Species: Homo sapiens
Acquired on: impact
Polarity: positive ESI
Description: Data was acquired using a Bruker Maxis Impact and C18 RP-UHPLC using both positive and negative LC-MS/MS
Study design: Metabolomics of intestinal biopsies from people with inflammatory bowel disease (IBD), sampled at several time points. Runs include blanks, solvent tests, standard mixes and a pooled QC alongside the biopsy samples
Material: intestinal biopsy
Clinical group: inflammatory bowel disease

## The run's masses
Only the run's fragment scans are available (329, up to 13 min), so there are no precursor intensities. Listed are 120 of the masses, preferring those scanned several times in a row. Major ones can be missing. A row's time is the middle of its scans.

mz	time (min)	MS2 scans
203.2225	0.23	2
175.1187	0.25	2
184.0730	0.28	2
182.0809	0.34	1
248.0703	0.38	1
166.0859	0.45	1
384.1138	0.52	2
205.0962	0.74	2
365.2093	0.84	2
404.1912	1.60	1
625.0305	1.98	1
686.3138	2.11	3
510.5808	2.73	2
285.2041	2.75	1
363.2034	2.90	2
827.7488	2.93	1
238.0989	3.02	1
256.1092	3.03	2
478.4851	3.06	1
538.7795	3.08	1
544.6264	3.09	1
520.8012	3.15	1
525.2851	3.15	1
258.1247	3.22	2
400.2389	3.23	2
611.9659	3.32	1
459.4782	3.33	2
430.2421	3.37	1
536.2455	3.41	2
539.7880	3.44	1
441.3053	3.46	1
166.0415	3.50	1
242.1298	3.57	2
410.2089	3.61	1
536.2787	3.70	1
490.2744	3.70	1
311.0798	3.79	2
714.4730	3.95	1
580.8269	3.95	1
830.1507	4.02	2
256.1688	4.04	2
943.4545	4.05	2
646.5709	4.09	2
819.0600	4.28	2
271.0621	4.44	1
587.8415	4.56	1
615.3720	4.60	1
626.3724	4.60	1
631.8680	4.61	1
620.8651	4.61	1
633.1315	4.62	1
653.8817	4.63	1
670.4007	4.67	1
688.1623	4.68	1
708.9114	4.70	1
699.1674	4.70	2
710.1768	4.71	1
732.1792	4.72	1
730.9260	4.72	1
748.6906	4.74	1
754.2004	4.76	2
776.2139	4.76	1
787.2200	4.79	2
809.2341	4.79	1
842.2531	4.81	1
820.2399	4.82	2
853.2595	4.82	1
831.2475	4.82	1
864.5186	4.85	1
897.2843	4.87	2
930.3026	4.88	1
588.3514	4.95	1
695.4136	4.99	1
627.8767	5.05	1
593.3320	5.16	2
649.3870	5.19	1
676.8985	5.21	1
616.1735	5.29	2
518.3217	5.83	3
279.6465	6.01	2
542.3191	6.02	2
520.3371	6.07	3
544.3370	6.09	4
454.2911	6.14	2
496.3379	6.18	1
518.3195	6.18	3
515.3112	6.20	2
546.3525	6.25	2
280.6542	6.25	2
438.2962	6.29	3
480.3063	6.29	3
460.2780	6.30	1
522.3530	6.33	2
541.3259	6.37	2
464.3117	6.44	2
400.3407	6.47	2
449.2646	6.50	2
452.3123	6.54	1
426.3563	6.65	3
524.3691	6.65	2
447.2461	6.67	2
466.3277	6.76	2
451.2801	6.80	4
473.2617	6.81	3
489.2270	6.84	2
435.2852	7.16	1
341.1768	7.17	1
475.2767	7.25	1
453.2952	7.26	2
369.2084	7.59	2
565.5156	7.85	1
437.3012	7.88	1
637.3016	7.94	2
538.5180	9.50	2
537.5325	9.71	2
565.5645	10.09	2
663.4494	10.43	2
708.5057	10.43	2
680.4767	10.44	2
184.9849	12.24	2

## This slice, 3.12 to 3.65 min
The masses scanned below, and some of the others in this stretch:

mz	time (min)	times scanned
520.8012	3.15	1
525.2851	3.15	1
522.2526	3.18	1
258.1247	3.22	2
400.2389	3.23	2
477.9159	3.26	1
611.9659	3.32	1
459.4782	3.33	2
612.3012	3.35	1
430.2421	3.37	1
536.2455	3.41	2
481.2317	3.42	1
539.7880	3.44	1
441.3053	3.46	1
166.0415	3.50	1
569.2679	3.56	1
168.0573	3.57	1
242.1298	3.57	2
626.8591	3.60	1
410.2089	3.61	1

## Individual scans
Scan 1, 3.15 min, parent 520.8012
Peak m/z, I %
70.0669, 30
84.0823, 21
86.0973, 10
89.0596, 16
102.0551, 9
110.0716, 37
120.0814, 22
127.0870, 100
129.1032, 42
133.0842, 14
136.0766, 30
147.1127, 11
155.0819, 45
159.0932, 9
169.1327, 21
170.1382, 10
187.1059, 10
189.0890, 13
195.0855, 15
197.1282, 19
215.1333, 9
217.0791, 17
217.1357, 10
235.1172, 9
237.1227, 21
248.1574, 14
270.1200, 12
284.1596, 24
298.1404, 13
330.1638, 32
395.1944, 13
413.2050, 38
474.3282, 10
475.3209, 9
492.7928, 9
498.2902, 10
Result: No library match. Formula: undetermined. Low-mass fragments fit 147.1127 C6H15N2O2+, 127.0870 C6H11N2O+, 102.0551 C4H8NO2+, 89.0596 C4H9O2+.

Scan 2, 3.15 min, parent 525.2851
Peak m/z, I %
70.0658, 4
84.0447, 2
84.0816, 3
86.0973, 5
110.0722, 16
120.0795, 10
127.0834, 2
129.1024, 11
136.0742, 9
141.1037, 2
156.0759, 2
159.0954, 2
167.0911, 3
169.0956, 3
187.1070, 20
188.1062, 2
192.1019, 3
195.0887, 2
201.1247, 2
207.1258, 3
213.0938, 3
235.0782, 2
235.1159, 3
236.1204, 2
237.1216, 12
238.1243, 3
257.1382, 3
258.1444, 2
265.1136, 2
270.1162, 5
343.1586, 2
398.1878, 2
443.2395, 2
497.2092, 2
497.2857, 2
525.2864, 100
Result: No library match. Formula: undetermined. Low-mass fragments fit 156.0759 C6H10N3O2+, 129.1024 C6H13N2O+, 84.0447 C4H6NO+.

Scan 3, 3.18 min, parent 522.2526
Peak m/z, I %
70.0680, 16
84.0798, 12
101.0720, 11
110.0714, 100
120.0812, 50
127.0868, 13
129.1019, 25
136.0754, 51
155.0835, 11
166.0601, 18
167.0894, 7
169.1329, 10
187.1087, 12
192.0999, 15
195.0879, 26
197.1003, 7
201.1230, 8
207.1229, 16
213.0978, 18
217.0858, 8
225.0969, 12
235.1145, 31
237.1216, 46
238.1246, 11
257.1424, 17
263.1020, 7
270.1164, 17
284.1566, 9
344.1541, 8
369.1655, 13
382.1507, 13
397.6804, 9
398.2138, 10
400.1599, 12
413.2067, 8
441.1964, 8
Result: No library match. Formula: undetermined. Low-mass fragments fit 166.0601 C7H8N3O2+, 136.0754 C8H10NO+, 129.1019 C6H13N2O+, 127.0868 C6H11N2O+, 120.0812 C8H10N+.

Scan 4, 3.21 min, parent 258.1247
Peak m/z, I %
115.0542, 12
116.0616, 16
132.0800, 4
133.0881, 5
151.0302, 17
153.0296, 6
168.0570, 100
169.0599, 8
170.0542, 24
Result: Likely formula C13H20ClNO2 ([M+H]+, ion C13H21ClNO2+). Likely class: Benzene and substituted derivatives.
Peak assignments:
- 168.0570 = C9H11ClN+ (loss of C4H10O2)
- 132.0800 = C9H10N+
- 116.0616 = C9H8+•
- 115.0542 = C9H7+
Ranked candidates for C13H20ClNO2 [M+H]+:
- CC(NC(C)(C)CO)C(O)c1cccc(Cl)c1 (0.39)
- none of these (0.61)

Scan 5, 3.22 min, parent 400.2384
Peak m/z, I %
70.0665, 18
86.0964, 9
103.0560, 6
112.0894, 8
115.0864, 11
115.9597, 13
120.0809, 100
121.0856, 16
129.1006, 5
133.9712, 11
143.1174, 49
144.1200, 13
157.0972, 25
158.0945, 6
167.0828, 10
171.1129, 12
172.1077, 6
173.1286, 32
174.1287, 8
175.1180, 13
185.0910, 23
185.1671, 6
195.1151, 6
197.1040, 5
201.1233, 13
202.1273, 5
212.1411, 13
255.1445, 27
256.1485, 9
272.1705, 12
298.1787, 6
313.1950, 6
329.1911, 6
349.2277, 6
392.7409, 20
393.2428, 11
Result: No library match. Formula: undetermined. Low-mass fragments fit 172.1077 C7H14N3O2+, 157.0972 C7H13N2O2+, 120.0809 C8H10N+, 115.0864 C5H11N2O+, 86.0964 C5H12N+.

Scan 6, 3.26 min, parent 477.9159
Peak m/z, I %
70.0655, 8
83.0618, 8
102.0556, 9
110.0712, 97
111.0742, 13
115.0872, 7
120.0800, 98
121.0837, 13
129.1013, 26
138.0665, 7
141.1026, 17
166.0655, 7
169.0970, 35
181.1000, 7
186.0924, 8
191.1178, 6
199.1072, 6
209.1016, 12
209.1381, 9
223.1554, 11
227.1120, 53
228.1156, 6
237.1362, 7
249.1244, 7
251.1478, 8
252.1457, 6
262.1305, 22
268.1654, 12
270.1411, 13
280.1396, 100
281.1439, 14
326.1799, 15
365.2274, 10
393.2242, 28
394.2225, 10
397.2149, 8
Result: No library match. Formula: undetermined. Low-mass fragments fit 169.0970 C8H13N2O2+, 166.0655 C12H8N+, 141.1026 C7H13N2O+, 120.0800 C8H10N+, 110.0712 C5H8N3+, 70.0655 C4H8N+.

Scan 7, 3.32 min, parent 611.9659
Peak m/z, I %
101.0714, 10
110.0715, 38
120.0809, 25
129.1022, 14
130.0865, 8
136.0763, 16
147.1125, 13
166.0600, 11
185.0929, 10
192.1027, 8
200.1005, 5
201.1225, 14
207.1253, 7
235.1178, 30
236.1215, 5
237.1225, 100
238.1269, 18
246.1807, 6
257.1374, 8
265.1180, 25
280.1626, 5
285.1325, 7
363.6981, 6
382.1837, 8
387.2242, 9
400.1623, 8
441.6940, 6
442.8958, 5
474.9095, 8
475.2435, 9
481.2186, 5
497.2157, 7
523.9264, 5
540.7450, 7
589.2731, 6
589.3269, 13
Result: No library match. Formula: undetermined. Low-mass fragments fit 166.0600 C7H8N3O2+, 147.1125 C6H15N2O2+, 130.0865 C6H12NO2+, 129.1022 C6H13N2O+, 120.0809 C8H10N+, 101.0714 C4H9N2O+.

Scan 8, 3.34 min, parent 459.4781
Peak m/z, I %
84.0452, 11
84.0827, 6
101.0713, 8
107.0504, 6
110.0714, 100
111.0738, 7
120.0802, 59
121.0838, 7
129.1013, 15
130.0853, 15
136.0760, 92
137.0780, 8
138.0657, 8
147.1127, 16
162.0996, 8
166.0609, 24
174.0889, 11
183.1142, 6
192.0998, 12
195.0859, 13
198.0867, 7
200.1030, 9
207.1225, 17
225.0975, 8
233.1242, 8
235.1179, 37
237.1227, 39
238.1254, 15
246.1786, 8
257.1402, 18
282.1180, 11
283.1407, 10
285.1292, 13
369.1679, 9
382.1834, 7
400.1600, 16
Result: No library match. Formula: undetermined. Low-mass fragments fit 147.1127 C6H15N2O2+, 138.0657 C6H8N3O+, 136.0760 C8H10NO+, 120.0802 C8H10N+, 101.0713 C4H9N2O+.

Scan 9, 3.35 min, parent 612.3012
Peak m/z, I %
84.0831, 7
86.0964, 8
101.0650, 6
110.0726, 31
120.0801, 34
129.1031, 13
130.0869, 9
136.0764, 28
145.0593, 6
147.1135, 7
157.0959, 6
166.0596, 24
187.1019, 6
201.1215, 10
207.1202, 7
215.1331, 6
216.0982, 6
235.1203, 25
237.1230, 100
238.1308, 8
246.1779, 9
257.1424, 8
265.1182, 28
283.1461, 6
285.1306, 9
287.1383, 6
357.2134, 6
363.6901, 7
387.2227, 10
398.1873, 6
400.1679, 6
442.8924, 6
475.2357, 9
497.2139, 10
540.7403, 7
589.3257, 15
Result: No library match. Formula: undetermined. Low-mass fragments fit 120.0801 C8H10N+, 86.0964 C5H12N+.

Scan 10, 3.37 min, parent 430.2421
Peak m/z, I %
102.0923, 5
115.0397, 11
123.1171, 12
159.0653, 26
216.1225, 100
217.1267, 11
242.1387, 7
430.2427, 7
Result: [M+H]+ of C21H35NO8, probably COC(=O)CCC(=O)OCCN1C(C)(C)CC(OC(=O)CCC(=O)OC)CC1(C)C. Likely class: Carboxylic acids and derivatives.
Peak assignments:
- 430.2427 = C21H36NO8+ precursor
- 242.1387 = C12H20NO4+
- 216.1225 = C10H18NO4+
- 159.0653 = C7H11O4+
- 123.1171 = C9H15+
- 115.0397 = C5H7O3+
Ranked candidates for C21H35NO8 [M+H]+:
- COC(=O)CCC(=O)OCCN1C(C)(C)CC(OC(=O)CCC(=O)OC)CC1(C)C (0.78)
- none of these (0.22)

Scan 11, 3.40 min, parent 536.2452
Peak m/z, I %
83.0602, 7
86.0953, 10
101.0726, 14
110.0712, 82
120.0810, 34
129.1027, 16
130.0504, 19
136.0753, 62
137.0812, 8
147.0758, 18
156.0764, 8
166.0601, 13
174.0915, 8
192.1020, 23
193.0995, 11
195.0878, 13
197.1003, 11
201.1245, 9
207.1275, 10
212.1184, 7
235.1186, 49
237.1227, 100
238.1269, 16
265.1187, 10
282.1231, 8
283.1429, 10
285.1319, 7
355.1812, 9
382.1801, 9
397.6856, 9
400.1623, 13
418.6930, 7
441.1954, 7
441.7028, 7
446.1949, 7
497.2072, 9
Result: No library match. Formula: undetermined. Low-mass fragments fit 156.0764 C6H10N3O2+, 147.0758 C5H11N2O3+, 136.0753 C8H10NO+, 129.1027 C6H13N2O+, 120.0810 C8H10N+, 110.0712 C5H8N3+, 83.0602 C4H7N2+.

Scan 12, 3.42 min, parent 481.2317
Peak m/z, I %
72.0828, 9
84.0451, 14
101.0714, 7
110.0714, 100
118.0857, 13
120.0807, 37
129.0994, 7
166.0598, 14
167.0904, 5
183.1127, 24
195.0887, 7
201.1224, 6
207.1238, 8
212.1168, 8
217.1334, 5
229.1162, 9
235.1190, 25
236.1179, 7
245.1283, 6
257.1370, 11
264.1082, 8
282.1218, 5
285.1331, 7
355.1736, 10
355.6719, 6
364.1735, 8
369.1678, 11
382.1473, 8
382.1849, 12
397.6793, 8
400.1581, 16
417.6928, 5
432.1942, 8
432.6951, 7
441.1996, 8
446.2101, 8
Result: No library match. Formula: undetermined. Low-mass fragments fit 120.0807 C8H10N+, 118.0857 C5H12NO2+, 101.0714 C4H9N2O+.

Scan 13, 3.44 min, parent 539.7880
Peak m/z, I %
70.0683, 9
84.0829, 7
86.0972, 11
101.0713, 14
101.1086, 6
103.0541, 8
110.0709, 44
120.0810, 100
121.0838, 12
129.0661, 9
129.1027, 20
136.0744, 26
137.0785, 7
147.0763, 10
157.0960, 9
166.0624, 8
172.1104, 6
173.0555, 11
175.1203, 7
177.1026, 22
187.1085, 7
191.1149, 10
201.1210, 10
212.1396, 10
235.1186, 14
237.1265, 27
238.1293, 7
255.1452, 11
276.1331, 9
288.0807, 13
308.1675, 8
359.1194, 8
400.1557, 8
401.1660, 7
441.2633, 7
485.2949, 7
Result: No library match. Formula: undetermined. Low-mass fragments fit 173.0555 C6H9N2O4+, 147.0763 C5H11N2O3+, 129.1027 C6H13N2O+, 120.0810 C8H10N+, 110.0709 C5H8N3+, 103.0541 C8H7+, 101.0713 C4H9N2O+.

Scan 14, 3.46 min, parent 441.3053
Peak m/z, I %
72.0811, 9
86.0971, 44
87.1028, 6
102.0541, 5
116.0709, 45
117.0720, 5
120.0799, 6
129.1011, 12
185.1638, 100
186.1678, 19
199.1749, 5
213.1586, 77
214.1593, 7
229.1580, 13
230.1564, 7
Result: Likely formula C22H40N4O5 ([M+H]+, ion C22H41N4O5+).
Peak assignments:
- 229.1580 = C16H21O+
- 213.1586 = C11H21N2O2+
- 185.1638 = C10H21N2O+
- 129.1011 = C6H13N2O+
- 120.0799 = C8H10N+
- 116.0709 = C5H10NO2+
- 102.0541 = C4H8NO2+
- 86.0971 = C5H12N+
- 72.0811 = C4H10N+

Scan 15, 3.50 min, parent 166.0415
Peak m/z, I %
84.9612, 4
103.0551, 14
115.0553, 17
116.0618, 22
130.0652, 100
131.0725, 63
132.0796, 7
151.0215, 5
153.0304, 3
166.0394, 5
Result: Ion formula probably C9H9ClN+. Possibly formed in the source.
Peak assignments:
- 131.0725 = C9H9N+•
- 130.0652 = C9H8N+ (loss of HCl)
- 116.0618 = C9H8+•

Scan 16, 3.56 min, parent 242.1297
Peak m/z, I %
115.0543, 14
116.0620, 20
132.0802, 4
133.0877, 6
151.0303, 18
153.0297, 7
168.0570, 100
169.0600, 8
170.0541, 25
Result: threo-Dihydrobupropion, CC(NC(C)(C)C)C(O)c1cccc(Cl)c1; C13H20ClNO, [M+H]+. No standard was run. Likely class: Benzene and substituted derivatives.
Peak assignments:
- 168.0570 = C9H11ClN+ (loss of C4H10O)
- 132.0802 = C9H10N+
- 116.0620 = C9H8+•
- 115.0543 = C9H7+
Ranked candidates for C13H20ClNO [M+H]+:
- threo-Dihydrobupropion, CC(NC(C)(C)C)C(O)c1cccc(Cl)c1 (0.91)
- none of these (0.09)

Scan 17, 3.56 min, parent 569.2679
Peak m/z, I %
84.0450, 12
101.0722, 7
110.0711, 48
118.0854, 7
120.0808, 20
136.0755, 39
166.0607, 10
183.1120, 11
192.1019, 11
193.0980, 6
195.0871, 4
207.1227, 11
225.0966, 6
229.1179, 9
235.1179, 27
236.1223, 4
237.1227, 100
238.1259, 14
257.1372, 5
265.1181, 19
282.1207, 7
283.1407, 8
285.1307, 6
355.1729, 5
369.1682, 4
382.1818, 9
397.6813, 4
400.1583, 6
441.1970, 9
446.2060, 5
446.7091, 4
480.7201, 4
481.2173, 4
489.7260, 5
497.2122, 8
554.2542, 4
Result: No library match. Formula: undetermined. Low-mass fragments fit 136.0755 C8H10NO+, 120.0808 C8H10N+, 118.0854 C5H12NO2+, 110.0711 C5H8N3+.

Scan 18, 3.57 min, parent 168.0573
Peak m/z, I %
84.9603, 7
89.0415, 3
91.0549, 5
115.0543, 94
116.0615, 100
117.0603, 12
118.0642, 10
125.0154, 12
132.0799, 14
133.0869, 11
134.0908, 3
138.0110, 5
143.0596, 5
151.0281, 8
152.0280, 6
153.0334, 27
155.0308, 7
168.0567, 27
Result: Ion formula C9H11ClN+; adduct and structure open. Likely class: Benzene and substituted derivatives. Possibly formed in the source.
Peak assignments:
- 168.0567 = C9H11ClN+ precursor
- 153.0334 = C8H8ClN+•
- 138.0110 = C7H5ClN+ (loss of C2H6)
- 132.0799 = C9H10N+ (loss of HCl)
- 125.0154 = C7H6Cl+ (loss of C2H5N)
- 116.0615 = C9H8+•
- 91.0549 = C7H7+ (loss of C2H4ClN)

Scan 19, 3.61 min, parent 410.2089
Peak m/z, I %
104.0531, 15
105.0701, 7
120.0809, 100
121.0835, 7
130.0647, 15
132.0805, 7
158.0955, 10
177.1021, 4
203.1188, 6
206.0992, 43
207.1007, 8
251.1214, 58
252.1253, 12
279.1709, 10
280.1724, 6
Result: Tentatively Met-Phe-Leu, CSCCC(N)C(=O)NC(Cc1ccccc1)C(=O)NC(CC(C)C)C(=O)O or a related isomer (C20H31N3O4S, [M+H]+). Likely class: Polypeptides.
Peak assignments:
- 280.1724 = C16H26NOS+
- 279.1709 = C15H23N2O3+
- 251.1214 = C13H19N2OS+
- 206.0992 = C12H16NS+
- 158.0955 = C11H12N+
- 132.0805 = C9H10N+
- 130.0647 = C9H8N+
- 120.0809 = C8H10N+
- 105.0701 = C8H9+
- 104.0531 = C4H10NS+

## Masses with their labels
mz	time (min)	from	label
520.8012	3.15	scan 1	unlabelled
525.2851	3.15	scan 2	unlabelled
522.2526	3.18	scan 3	unlabelled
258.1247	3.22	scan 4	probably C13H20ClNO2 [M+H]+
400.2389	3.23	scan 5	unlabelled
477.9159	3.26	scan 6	unlabelled
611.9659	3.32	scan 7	unlabelled
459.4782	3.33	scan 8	unlabelled
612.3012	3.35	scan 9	unlabelled
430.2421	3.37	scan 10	likely COC(=O)CCC(=O)OCCN1C(C)(C)CC(OC(=O)CCC(=O)OC)CC1(C)C, C21H35NO8 [M+H]+, usually a lab contaminant
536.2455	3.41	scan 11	unlabelled
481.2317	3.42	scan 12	unlabelled
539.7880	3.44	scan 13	unlabelled
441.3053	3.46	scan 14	probably C22H40N4O5 [M+H]+
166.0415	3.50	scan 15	tentatively C9H9ClN+
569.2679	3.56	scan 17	unlabelled
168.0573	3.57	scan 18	C9H11ClN+
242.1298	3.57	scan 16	threo-Dihydrobupropion, C13H20ClNO [M+H]+
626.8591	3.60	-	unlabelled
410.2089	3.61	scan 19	tentatively Met-Phe-Leu or an isomer, C20H31N3O4S [M+H]+